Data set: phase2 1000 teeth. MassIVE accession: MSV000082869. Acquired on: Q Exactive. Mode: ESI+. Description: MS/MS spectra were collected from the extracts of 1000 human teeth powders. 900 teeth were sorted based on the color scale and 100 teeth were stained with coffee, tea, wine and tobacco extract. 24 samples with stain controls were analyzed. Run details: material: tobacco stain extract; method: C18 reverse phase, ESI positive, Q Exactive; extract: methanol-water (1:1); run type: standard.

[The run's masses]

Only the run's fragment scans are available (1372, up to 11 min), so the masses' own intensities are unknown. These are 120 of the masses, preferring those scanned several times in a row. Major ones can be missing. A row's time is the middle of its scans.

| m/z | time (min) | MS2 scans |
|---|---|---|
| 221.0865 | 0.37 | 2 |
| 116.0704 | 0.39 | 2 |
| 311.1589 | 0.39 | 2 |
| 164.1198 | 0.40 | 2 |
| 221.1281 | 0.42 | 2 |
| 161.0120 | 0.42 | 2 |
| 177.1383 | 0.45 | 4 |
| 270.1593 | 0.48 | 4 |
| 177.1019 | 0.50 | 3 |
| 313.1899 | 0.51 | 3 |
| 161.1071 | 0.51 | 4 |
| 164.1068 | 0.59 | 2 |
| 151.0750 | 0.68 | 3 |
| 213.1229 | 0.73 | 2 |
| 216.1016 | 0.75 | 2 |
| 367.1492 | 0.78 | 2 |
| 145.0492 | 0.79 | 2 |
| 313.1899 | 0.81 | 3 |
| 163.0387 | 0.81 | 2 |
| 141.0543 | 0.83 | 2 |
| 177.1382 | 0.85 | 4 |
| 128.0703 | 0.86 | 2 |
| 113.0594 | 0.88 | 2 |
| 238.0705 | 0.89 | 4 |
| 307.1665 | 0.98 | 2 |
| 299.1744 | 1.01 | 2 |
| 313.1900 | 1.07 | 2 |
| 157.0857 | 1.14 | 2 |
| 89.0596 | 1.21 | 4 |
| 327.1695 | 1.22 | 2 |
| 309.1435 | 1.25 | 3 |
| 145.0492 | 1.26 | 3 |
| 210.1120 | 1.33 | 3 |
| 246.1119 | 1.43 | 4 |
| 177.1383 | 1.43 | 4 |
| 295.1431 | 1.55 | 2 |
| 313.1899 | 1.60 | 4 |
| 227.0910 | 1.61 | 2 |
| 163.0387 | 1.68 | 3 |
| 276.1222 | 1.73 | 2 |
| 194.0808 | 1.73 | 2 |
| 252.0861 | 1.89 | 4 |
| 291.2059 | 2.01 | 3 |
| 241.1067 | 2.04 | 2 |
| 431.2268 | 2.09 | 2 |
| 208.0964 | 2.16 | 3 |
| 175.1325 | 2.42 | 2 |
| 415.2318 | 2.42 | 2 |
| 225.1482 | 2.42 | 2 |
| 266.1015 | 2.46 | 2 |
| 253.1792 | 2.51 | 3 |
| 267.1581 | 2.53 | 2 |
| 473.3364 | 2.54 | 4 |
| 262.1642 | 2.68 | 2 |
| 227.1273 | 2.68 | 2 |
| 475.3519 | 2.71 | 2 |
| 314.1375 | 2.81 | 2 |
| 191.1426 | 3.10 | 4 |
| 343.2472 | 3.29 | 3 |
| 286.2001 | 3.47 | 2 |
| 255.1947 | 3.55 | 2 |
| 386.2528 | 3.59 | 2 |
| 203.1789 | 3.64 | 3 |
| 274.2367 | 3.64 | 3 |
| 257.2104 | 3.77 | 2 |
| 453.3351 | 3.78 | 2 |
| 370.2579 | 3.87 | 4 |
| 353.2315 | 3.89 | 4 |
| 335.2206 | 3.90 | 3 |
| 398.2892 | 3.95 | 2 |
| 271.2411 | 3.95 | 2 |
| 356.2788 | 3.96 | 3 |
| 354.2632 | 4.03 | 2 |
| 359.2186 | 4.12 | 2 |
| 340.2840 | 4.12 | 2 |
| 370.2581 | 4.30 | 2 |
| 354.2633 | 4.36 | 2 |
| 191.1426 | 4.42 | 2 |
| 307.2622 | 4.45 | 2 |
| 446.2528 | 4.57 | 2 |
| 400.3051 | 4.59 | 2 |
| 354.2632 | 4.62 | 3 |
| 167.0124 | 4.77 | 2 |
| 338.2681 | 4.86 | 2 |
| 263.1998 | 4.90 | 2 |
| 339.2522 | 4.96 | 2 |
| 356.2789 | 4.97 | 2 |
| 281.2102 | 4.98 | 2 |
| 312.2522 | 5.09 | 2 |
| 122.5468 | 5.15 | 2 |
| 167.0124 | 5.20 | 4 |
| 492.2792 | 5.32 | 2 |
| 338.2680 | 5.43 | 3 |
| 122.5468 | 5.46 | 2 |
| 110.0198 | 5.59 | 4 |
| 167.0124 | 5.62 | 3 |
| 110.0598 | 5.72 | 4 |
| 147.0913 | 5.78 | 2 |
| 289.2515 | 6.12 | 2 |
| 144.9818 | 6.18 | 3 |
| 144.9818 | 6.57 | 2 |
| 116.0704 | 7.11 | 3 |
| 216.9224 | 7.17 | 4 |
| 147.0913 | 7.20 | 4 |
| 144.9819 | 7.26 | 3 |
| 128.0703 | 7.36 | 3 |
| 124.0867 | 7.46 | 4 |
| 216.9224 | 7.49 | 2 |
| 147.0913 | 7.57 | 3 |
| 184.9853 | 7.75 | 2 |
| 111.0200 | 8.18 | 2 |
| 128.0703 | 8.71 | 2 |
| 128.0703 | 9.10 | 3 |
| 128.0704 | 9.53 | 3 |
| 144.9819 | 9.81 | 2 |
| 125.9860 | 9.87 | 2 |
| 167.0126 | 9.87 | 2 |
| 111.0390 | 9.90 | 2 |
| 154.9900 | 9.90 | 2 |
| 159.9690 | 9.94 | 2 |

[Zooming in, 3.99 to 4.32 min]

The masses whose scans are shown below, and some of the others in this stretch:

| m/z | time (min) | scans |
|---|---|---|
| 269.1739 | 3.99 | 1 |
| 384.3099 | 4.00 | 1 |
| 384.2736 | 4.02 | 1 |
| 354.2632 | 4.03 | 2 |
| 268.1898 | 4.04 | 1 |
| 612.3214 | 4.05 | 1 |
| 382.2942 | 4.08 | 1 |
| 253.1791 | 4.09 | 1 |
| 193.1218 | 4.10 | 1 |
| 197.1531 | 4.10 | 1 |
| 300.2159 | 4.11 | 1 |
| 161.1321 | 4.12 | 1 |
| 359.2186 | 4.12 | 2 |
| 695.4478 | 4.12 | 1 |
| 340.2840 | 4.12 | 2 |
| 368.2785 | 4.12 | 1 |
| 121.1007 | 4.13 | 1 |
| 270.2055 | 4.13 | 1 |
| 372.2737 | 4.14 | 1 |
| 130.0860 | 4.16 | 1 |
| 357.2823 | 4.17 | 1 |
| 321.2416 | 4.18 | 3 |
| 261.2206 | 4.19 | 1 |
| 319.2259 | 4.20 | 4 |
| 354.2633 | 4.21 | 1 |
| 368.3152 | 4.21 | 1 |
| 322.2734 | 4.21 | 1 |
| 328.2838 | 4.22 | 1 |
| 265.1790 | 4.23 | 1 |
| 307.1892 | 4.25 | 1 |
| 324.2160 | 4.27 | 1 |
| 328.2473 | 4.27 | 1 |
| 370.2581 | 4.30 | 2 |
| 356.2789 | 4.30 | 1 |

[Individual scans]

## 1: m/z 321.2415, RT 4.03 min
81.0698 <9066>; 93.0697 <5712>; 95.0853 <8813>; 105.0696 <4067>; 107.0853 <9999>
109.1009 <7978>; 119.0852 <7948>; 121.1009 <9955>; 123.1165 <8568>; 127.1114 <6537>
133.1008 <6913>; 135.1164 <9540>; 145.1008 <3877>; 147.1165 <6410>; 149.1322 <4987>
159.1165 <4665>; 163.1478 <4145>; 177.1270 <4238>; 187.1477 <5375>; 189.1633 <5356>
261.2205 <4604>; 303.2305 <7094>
Ion formula C20H33O3+; adduct and structure open. (p = 1.00).
Peak assignments:
303.2305 = C20H31O2+ loss of H2O
261.2205 = C18H29O+ loss of C2H4O2
189.1633 = C14H21+
187.1477 = C14H19+
177.1270 = C12H17O+
163.1478 = C12H19+
159.1165 = C12H15+
149.1322 = C11H17+
147.1165 = C11H15+
145.1008 = C11H13+
135.1164 = C10H15+
133.1008 = C10H13+
127.1114 = C8H15O+
123.1165 = C9H15+
121.1009 = C9H13+
119.0852 = C9H11+
109.1009 = C8H13+
107.0853 = C8H11+
105.0696 = C8H9+
95.0853 = C7H11+
93.0697 = C7H9+
81.0698 = C6H9+

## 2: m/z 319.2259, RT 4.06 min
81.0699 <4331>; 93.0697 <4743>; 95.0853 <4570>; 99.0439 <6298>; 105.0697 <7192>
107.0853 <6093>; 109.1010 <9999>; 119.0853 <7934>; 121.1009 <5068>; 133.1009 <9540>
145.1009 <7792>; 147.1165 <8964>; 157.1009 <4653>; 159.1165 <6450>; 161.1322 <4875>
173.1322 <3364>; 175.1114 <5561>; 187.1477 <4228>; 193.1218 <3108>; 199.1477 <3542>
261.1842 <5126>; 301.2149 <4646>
Ion formula C20H31O3+; adduct and structure open. (p = 1.00).
Peak assignments:
301.2149 = C20H29O2+ loss of H2O
261.1842 = C17H25O2+ loss of C3H6O
199.1477 = C15H19+
193.1218 = C12H17O2+
187.1477 = C14H19+
175.1114 = C12H15O+
173.1322 = C13H17+
161.1322 = C12H17+
159.1165 = C12H15+
157.1009 = C12H13+
147.1165 = C11H15+
145.1009 = C11H13+
133.1009 = C10H13+
121.1009 = C9H13+
119.0853 = C9H11+
109.1010 = C8H13+
107.0853 = C8H11+
105.0697 = C8H9+
99.0439 = C5H7O2+
95.0853 = C7H11+
93.0697 = C7H9+
81.0699 = C6H9+

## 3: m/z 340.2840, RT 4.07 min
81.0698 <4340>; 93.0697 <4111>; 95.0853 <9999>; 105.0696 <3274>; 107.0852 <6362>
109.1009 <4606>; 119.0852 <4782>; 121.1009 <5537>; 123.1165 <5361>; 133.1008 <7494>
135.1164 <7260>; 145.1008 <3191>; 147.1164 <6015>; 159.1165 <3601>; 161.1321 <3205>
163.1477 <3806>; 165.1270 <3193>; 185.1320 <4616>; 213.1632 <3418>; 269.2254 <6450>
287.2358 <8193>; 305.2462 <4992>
Likely formula C20H34O3 ([M+NH4]+, ion C20H38NO3+). (p = 0.98).
Peak assignments:
305.2462 = C20H33O2+ loss of H2O + NH3
287.2358 = C20H31O+ loss of 2 H2O + NH3
269.2254 = C20H29+
185.1320 = C14H17+
165.1270 = C11H17O+
163.1477 = C12H19+
161.1321 = C12H17+
159.1165 = C12H15+
147.1164 = C11H15+
145.1008 = C11H13+
135.1164 = C10H15+
133.1008 = C10H13+
123.1165 = C9H15+
121.1009 = C9H13+
119.0852 = C9H11+
109.1009 = C8H13+
107.0852 = C8H11+
105.0696 = C8H9+
95.0853 = C7H11+
93.0697 = C7H9+
81.0698 = C6H9+

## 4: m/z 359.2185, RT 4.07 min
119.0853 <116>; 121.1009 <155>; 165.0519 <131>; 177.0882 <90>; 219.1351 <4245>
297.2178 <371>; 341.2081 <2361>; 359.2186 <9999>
Likely formula C20H32O4 ([M+Na]+, ion C20H32NaO4+). (p = 0.98).
Peak assignments:
359.2186 = C20H32NaO4+ precursor
341.2081 = C20H30NaO3+ loss of H2O
297.2178 = C19H30NaO+ loss of CH2O3
219.1351 = C12H20NaO2+

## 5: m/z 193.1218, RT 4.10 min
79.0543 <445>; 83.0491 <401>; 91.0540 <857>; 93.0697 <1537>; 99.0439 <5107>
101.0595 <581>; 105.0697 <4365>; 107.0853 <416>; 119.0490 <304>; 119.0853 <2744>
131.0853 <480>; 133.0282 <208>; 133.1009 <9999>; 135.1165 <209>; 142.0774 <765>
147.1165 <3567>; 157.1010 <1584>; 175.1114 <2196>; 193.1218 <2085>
Ion formula C12H17O2+; adduct and structure open. (p = 1.00).
Peak assignments:
193.1218 = C12H17O2+ precursor
175.1114 = C12H15O+ loss of H2O
157.1010 = C12H13+ loss of 2 H2O
147.1165 = C11H15+ loss of CH2O2
133.1009 = C10H13+ loss of C2H4O2
131.0853 = C10H11+ loss of C2H6O2
119.0853 = C9H11+ loss of C3H6O2
107.0853 = C8H11+ loss of C4H6O2
105.0697 = C8H9+ loss of C4H8O2
101.0595 = C5H9O2+ loss of C7H8
99.0439 = C5H7O2+ loss of C7H10
93.0697 = C7H9+
91.0540 = C7H7+
83.0491 = C5H7O+
79.0543 = C6H7+

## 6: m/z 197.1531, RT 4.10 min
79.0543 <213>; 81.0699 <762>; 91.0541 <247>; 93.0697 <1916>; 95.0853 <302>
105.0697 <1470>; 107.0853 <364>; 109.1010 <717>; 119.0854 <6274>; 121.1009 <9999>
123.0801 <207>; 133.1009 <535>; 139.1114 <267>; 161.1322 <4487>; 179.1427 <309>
Ion formula C12H21O2+; adduct and structure open. (p = 1.00).
Peak assignments:
161.1322 = C12H17+ loss of 2 H2O
133.1009 = C10H13+
121.1009 = C9H13+ loss of C3H8O2
119.0854 = C9H11+
109.1010 = C8H13+ loss of C4H8O2
105.0697 = C8H9+
93.0697 = C7H9+
81.0699 = C6H9+

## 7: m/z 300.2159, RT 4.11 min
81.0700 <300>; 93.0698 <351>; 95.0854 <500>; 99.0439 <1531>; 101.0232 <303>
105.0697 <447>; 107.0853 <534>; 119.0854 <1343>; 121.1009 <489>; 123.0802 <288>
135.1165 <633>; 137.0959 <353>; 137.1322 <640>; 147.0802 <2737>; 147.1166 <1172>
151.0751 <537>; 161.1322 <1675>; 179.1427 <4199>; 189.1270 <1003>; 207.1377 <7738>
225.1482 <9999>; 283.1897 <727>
Likely formula C16H26O4 ([M+NH4]+, ion C16H30NO4+). (p = 0.98).
Peak assignments:
283.1897 = C16H27O4+ loss of NH3
225.1482 = C13H21O3+ loss of C3H9NO
207.1377 = C13H19O2+
189.1270 = C13H17O+
179.1427 = C12H19O+
161.1322 = C12H17+
151.0751 = C9H11O2+
147.1166 = C11H15+
147.0802 = C10H11O+
137.1322 = C10H17+
135.1165 = C10H15+
121.1009 = C9H13+
119.0854 = C9H11+
107.0853 = C8H11+
105.0697 = C8H9+
99.0439 = C5H7O2+
95.0854 = C7H11+

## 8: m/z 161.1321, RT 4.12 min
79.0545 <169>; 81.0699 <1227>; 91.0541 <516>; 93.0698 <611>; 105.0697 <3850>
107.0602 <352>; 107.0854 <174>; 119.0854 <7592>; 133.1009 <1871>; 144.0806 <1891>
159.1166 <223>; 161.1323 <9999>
Ion formula C12H17+; adduct and structure open. (p = 0.99).
Peak assignments:
161.1323 = C12H17+ precursor
133.1009 = C10H13+ loss of C2H4
119.0854 = C9H11+ loss of C3H6
105.0697 = C8H9+ loss of C4H8
93.0698 = C7H9+ loss of C5H8
91.0541 = C7H7+ loss of C5H10
81.0699 = C6H9+ loss of C6H8

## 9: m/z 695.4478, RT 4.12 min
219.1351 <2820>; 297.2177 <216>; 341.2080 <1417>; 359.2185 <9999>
Comes out with scan 4, and the two masses fit one molecule, C20H32O4, as [M+Na]+ there and [2M+Na]+ here. That would make the ion C40H64NaO8+.
Peak assignments:
359.2185 = C20H32NaO4+
341.2080 = C20H30NaO3+
219.1351 = C12H20NaO2+

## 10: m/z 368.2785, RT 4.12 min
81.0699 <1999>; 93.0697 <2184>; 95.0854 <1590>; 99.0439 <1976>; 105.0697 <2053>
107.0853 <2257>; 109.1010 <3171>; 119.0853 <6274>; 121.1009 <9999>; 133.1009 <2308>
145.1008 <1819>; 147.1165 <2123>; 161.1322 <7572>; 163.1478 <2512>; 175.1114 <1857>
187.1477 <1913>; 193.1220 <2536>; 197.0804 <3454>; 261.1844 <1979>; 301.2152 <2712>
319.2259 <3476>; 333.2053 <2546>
Likely formula C21H34O4 ([M+NH4]+, ion C21H38NO4+). (p = 0.96).
Peak assignments:
319.2259 = C20H31O3+
301.2152 = C20H29O2+
197.0804 = C10H13O4+
193.1220 = C12H17O2+
187.1477 = C14H19+
175.1114 = C12H15O+
163.1478 = C12H19+
161.1322 = C12H17+
147.1165 = C11H15+
145.1008 = C11H13+
133.1009 = C10H13+
121.1009 = C9H13+
119.0853 = C9H11+
109.1010 = C8H13+
107.0853 = C8H11+
105.0697 = C8H9+
99.0439 = C5H7O2+
95.0854 = C7H11+
93.0697 = C7H9+
81.0699 = C6H9+

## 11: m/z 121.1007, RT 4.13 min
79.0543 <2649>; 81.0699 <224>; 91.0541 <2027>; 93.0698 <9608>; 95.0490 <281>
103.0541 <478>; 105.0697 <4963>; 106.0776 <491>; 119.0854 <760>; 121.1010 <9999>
Ion formula C9H13+; adduct and structure open. (p = 1.00).
Peak assignments:
121.1010 = C9H13+ precursor
105.0697 = C8H9+ loss of CH4
93.0698 = C7H9+ loss of C2H4
91.0541 = C7H7+ loss of C2H6
79.0543 = C6H7+ loss of C3H6

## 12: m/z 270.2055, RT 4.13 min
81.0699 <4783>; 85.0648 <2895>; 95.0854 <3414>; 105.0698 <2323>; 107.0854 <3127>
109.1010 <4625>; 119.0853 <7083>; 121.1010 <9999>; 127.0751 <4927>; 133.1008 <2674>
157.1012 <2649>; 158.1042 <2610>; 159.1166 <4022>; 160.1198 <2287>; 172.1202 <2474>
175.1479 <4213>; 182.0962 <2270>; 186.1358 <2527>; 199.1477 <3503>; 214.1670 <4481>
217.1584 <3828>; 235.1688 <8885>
Likely formula C15H24O3 ([M+NH4]+, ion C15H28NO3+). (p = 0.91).
Peak assignments:
235.1688 = C15H23O2+ loss of H2O + NH3
217.1584 = C15H21O+ loss of 2 H2O + NH3
199.1477 = C15H19+
175.1479 = C13H19+
159.1166 = C12H15+
157.1012 = C12H13+
133.1008 = C10H13+
127.0751 = C7H11O2+
121.1010 = C9H13+
119.0853 = C9H11+
109.1010 = C8H13+
107.0854 = C8H11+
105.0698 = C8H9+
95.0854 = C7H11+
85.0648 = C5H9O+
81.0699 = C6H9+

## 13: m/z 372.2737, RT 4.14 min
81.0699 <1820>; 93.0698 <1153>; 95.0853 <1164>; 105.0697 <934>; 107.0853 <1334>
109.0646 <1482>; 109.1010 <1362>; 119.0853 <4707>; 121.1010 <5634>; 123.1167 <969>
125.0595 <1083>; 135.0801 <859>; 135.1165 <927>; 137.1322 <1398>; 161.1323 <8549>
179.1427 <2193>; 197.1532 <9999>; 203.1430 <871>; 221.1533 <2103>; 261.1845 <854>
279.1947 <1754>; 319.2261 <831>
Likely formula C20H34O5 ([M+NH4]+, ion C20H38NO5+). (p = 0.96).
Possible structures for C20H34O5 [M+NH4]+ (probability):
CCC1OC(=O)C(C)=CC(C)C(O)C(C)CCC(=O)C(C)C(O)C1C (0.07)
CC(=O)CCC(C=CC(C)(O)CC(O)C=C(C)CCC(=O)O)C(C)C (0.04)
CCC1OC2C(C)CC3(CC(C)C(C)C(CC(C)=O)O3)OC2OC1C (0.03)
CCC(O)C(C)C=CC(=O)C(C)CC(C)C1OC(=O)C(C)C(O)C1C (in silico) (0.03)
something else (0.83)
Peak assignments:
319.2261 = C20H31O3+ loss of 2 H2O + NH3
279.1947 = C17H27O3+
261.1845 = C17H25O2+
203.1430 = C14H19O+
197.1532 = C12H21O2+
179.1427 = C12H19O+
161.1323 = C12H17+
137.1322 = C10H17+
135.1165 = C10H15+
135.0801 = C9H11O+
125.0595 = C7H9O2+
123.1167 = C9H15+
121.1010 = C9H13+
119.0853 = C9H11+
109.1010 = C8H13+
109.0646 = C7H9O+
107.0853 = C8H11+
105.0697 = C8H9+
95.0853 = C7H11+
93.0698 = C7H9+
81.0699 = C6H9+

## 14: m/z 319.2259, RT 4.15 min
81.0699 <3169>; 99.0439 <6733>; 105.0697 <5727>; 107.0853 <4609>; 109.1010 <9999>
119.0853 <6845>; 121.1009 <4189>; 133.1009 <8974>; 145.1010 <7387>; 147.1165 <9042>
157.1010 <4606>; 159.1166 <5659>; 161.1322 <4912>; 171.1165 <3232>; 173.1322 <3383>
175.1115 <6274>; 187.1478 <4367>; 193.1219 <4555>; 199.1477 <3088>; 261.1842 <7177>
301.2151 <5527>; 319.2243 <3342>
Ion formula C20H31O3+; adduct and structure open. (p = 1.00).
Peak assignments:
319.2243 = C20H31O3+ precursor
301.2151 = C20H29O2+ loss of H2O
261.1842 = C17H25O2+ loss of C3H6O
199.1477 = C15H19+
193.1219 = C12H17O2+
187.1478 = C14H19+
175.1115 = C12H15O+
173.1322 = C13H17+
171.1165 = C13H15+
161.1322 = C12H17+
159.1166 = C12H15+
157.1010 = C12H13+
147.1165 = C11H15+
145.1010 = C11H13+
133.1009 = C10H13+
121.1009 = C9H13+
119.0853 = C9H11+
109.1010 = C8H13+
107.0853 = C8H11+
105.0697 = C8H9+
99.0439 = C5H7O2+
81.0699 = C6H9+

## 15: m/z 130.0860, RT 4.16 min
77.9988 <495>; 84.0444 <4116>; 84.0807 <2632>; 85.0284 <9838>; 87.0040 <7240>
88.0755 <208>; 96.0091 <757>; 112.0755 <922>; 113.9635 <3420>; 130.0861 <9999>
Ion formula C6H12NO2+; adduct and structure open. (p = 1.00).
Peak assignments:
130.0861 = C6H12NO2+ precursor
112.0755 = C6H10NO+ loss of H2O
85.0284 = C4H5O2+ loss of C2H7N
84.0807 = C5H10N+ loss of CH2O2
84.0444 = C4H6NO+ loss of C2H6O

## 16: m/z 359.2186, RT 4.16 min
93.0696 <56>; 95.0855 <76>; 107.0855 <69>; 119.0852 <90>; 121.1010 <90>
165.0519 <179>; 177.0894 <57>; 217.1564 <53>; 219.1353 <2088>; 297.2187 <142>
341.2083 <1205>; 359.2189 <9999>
Likely formula C20H32O4 ([M+Na]+, ion C20H32NaO4+). (p = 0.98).
Peak assignments:
359.2189 = C20H32NaO4+ precursor
341.2083 = C20H30NaO3+ loss of H2O
297.2187 = C19H30NaO+ loss of CH2O3
219.1353 = C12H20NaO2+
165.0519 = C7H10NaO3+
121.1010 = C9H13+
119.0852 = C9H11+

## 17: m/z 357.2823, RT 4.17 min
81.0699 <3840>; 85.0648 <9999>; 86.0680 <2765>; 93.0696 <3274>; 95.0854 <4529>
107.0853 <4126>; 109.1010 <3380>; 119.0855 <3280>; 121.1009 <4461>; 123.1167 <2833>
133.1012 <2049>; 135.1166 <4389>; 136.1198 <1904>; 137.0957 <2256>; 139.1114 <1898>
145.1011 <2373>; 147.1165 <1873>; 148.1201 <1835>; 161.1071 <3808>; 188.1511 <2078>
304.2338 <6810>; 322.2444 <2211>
Likely formula C20H34O4 ([M+NH4]+, ion C20H38NO4+). What was isolated is the M+1 isotope of that ion. (p = 0.88)

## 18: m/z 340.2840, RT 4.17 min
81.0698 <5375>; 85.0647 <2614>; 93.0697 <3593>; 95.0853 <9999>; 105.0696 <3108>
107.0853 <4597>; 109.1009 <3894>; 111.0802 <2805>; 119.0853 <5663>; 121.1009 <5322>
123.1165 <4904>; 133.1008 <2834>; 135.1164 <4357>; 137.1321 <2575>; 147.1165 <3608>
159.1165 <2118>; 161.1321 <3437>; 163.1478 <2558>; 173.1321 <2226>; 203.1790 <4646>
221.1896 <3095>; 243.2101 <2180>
Likely formula C20H34O3 ([M+NH4]+, ion C20H38NO3+). (p = 0.94).
Peak assignments:
243.2101 = C18H27+
221.1896 = C15H25O+
173.1321 = C13H17+
163.1478 = C12H19+
161.1321 = C12H17+
159.1165 = C12H15+
147.1165 = C11H15+
137.1321 = C10H17+
135.1164 = C10H15+
133.1008 = C10H13+
123.1165 = C9H15+
121.1009 = C9H13+
119.0853 = C9H11+
111.0802 = C7H11O+
109.1009 = C8H13+
107.0853 = C8H11+
105.0696 = C8H9+
95.0853 = C7H11+
93.0697 = C7H9+
85.0647 = C5H9O+
81.0698 = C6H9+

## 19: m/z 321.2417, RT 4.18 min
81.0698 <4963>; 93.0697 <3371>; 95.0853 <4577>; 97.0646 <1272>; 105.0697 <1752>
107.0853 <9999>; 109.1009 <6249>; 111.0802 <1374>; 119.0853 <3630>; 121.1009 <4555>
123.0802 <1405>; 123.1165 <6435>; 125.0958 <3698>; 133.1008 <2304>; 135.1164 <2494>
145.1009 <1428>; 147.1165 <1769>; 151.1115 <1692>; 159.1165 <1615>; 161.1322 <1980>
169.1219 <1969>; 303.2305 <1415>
Ion formula C20H33O3+; adduct and structure open. (p = 1.00).
Peak assignments:
303.2305 = C20H31O2+ loss of H2O
169.1219 = C10H17O2+
161.1322 = C12H17+
159.1165 = C12H15+
151.1115 = C10H15O+
147.1165 = C11H15+
145.1009 = C11H13+
135.1164 = C10H15+
133.1008 = C10H13+
125.0958 = C8H13O+
123.1165 = C9H15+
123.0802 = C8H11O+
121.1009 = C9H13+
119.0853 = C9H11+
111.0802 = C7H11O+
109.1009 = C8H13+
107.0853 = C8H11+
105.0697 = C8H9+
97.0646 = C6H9O+
95.0853 = C7H11+
93.0697 = C7H9+
81.0698 = C6H9+

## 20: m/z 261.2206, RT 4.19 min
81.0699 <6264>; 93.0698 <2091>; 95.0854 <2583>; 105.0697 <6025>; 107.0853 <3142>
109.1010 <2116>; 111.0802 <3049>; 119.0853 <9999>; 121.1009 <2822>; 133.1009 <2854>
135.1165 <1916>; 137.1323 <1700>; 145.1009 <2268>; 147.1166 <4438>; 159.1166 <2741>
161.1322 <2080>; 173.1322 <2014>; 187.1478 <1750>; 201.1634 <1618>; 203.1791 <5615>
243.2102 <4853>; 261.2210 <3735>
Ion formula C18H29O+; adduct and structure open. (p = 1.00).
Peak assignments:
261.2210 = C18H29O+ precursor
243.2102 = C18H27+ loss of H2O
203.1791 = C15H23+ loss of C3H6O
201.1634 = C15H21+ loss of C3H8O
187.1478 = C14H19+ loss of C4H10O
173.1322 = C13H17+ loss of C5H12O
161.1322 = C12H17+
159.1166 = C12H15+
147.1166 = C11H15+
145.1009 = C11H13+
137.1323 = C10H17+
135.1165 = C10H15+
133.1009 = C10H13+
121.1009 = C9H13+
119.0853 = C9H11+
111.0802 = C7H11O+
109.1010 = C8H13+
107.0853 = C8H11+
105.0697 = C8H9+
95.0854 = C7H11+
93.0698 = C7H9+
81.0699 = C6H9+

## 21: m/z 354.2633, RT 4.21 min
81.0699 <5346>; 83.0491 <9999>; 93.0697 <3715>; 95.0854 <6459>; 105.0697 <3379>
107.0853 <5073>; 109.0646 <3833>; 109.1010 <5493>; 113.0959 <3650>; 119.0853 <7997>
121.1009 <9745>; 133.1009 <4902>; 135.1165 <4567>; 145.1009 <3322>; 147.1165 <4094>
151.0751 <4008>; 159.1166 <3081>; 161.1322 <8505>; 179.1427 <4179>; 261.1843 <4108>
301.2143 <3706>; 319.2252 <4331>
Ion formula C20H36NO4+; adduct and structure open. (p = 1.00). Likely class: Prenol lipids.
Peak assignments:
319.2252 = C20H31O3+ loss of H2O + NH3
261.1843 = C17H25O2+
179.1427 = C12H19O+
161.1322 = C12H17+
159.1166 = C12H15+
151.0751 = C9H11O2+
147.1165 = C11H15+
145.1009 = C11H13+
135.1165 = C10H15+
133.1009 = C10H13+
121.1009 = C9H13+
119.0853 = C9H11+
113.0959 = C7H13O+
109.1010 = C8H13+
109.0646 = C7H9O+
107.0853 = C8H11+
105.0697 = C8H9+
95.0854 = C7H11+
93.0697 = C7H9+
83.0491 = C5H7O+
81.0699 = C6H9+

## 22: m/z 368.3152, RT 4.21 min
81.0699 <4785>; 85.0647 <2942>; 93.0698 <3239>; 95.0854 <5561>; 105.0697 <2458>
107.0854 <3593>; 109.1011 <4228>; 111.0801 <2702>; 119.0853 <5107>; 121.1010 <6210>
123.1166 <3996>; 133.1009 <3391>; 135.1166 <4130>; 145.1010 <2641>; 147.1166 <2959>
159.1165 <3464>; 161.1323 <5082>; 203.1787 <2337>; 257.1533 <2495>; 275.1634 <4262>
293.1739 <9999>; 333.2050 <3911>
Likely formula C22H38O3 ([M+NH4]+, ion C22H42NO3+). (p = 0.76).
Peak assignments:
161.1323 = C12H17+
159.1165 = C12H15+
147.1166 = C11H15+
145.1010 = C11H13+
135.1166 = C10H15+
133.1009 = C10H13+
123.1166 = C9H15+
121.1010 = C9H13+
119.0853 = C9H11+
111.0801 = C7H11O+
109.1011 = C8H13+
107.0854 = C8H11+
105.0697 = C8H9+
95.0854 = C7H11+
93.0698 = C7H9+
85.0647 = C5H9O+
81.0699 = C6H9+

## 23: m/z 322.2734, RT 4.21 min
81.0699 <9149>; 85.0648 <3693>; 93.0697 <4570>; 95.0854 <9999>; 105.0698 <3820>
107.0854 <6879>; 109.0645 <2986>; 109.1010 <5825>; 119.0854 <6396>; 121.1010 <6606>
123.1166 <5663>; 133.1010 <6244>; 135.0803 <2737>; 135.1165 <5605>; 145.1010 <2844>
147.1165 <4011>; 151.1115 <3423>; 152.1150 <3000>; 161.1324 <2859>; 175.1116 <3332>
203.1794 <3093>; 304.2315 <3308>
Likely formula C20H32O2 ([M+NH4]+, ion C20H36NO2+). (p = 0.97).
Peak assignments:
203.1794 = C15H23+
175.1116 = C12H15O+
161.1324 = C12H17+
151.1115 = C10H15O+
147.1165 = C11H15+
145.1010 = C11H13+
135.1165 = C10H15+
135.0803 = C9H11O+
133.1010 = C10H13+
123.1166 = C9H15+
121.1010 = C9H13+
119.0854 = C9H11+
109.1010 = C8H13+
109.0645 = C7H9O+
107.0854 = C8H11+
105.0698 = C8H9+
95.0854 = C7H11+
93.0697 = C7H9+
85.0648 = C5H9O+
81.0699 = C6H9+

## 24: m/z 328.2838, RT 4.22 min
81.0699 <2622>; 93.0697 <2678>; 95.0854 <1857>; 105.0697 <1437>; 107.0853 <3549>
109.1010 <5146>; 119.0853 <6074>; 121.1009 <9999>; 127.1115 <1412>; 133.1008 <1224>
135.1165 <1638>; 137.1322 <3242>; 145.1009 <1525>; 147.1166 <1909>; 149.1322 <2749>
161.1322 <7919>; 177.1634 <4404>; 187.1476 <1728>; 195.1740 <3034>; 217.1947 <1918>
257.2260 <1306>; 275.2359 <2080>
Likely formula C19H34O3 ([M+NH4]+, ion C19H38NO3+). (p = 0.97).
Peak assignments:
275.2359 = C19H31O+ loss of 2 H2O + NH3
257.2260 = C19H29+
217.1947 = C16H25+
195.1740 = C13H23O+
177.1634 = C13H21+
161.1322 = C12H17+
149.1322 = C11H17+
147.1166 = C11H15+
145.1009 = C11H13+
137.1322 = C10H17+
135.1165 = C10H15+
133.1008 = C10H13+
127.1115 = C8H15O+
121.1009 = C9H13+
119.0853 = C9H11+
109.1010 = C8H13+
107.0853 = C8H11+
105.0697 = C8H9+
95.0854 = C7H11+
93.0697 = C7H9+
81.0699 = C6H9+

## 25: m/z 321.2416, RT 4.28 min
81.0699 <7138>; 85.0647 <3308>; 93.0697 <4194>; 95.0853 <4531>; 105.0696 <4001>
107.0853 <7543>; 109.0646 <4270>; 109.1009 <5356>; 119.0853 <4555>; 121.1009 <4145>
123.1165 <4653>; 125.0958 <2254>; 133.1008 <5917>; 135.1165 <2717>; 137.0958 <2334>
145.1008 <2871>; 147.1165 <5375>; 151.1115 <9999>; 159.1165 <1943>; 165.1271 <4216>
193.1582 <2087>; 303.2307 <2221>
Likely formula C20H32O3 ([M+H]+, ion C20H33O3+). (p = 0.74).
Peak assignments:
303.2307 = C20H31O2+ loss of H2O
193.1582 = C13H21O+
165.1271 = C11H17O+
159.1165 = C12H15+
151.1115 = C10H15O+
147.1165 = C11H15+
145.1008 = C11H13+
137.0958 = C9H13O+
135.1165 = C10H15+
133.1008 = C10H13+
125.0958 = C8H13O+
123.1165 = C9H15+
121.1009 = C9H13+
119.0853 = C9H11+
109.1009 = C8H13+
109.0646 = C7H9O+
107.0853 = C8H11+
105.0696 = C8H9+
95.0853 = C7H11+
93.0697 = C7H9+
85.0647 = C5H9O+
81.0699 = C6H9+

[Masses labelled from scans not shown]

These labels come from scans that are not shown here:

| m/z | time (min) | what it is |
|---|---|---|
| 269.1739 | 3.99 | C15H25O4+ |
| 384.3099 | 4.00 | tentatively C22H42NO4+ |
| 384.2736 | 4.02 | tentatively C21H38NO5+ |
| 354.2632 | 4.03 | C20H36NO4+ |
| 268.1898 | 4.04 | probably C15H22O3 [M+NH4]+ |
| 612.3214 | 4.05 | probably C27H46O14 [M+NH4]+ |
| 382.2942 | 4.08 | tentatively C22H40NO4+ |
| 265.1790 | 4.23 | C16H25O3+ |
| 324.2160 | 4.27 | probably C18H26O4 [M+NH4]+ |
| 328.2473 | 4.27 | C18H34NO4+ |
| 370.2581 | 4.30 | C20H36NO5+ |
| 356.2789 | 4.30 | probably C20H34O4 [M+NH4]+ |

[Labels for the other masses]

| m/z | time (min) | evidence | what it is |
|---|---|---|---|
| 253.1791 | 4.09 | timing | probably [M+H]+ of the molecule that gives 270.2055 (C15H24O3) |
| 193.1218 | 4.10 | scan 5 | C12H17O2+ |
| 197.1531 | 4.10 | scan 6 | C12H21O2+ |
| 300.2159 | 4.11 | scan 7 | probably C16H26O4 [M+NH4]+ |
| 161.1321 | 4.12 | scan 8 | C12H17+ |
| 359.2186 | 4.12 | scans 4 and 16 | probably C20H32O4 [M+Na]+ |
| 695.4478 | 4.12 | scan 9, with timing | probably [2M+Na]+ of the molecule that gives 359.2186 (C20H32O4) |
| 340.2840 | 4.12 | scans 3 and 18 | probably C20H34O3 [M+NH4]+ |
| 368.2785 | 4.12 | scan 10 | probably C21H34O4 [M+NH4]+ |
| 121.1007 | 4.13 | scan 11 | C9H13+ |
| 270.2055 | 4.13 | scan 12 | probably C15H24O3 [M+NH4]+ |
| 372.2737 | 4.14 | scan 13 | probably C20H34O5 [M+NH4]+ |
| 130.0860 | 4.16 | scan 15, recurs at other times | C6H12NO2+ (perhaps background, or a peak's tail) |
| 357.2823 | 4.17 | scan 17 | perhaps an isotope peak of C20H38NO4+ |
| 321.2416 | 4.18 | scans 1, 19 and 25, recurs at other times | probably C20H32O3 [M+H]+ (perhaps background, or a peak's tail) |
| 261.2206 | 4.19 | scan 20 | C18H29O+ |
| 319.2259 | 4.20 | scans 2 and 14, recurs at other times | C20H31O3+ (perhaps background, or a peak's tail) |
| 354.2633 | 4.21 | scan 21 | C20H36NO4+ |
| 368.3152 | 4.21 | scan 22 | probably C22H38O3 [M+NH4]+ |
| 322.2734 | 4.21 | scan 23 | probably C20H32O2 [M+NH4]+ |
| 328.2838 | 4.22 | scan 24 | probably C19H34O3 [M+NH4]+ |
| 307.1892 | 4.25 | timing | probably [M+H]+ of the molecule that gives 324.2160 (C18H26O4) |

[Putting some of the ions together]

- At 4.12 min, 2 masses probably come from one molecule, C20H32O4: 359.2186 [M+Na]+ and 695.4478 [2M+Na]+.
- At 4.13 min, 2 masses probably come from one molecule, C15H24O3: 270.2055 [M+NH4]+ and 253.1791 [M+H]+.
- At 4.27 min, 2 masses probably come from one molecule, C18H26O4: 324.2160 [M+NH4]+ and 307.1892 [M+H]+.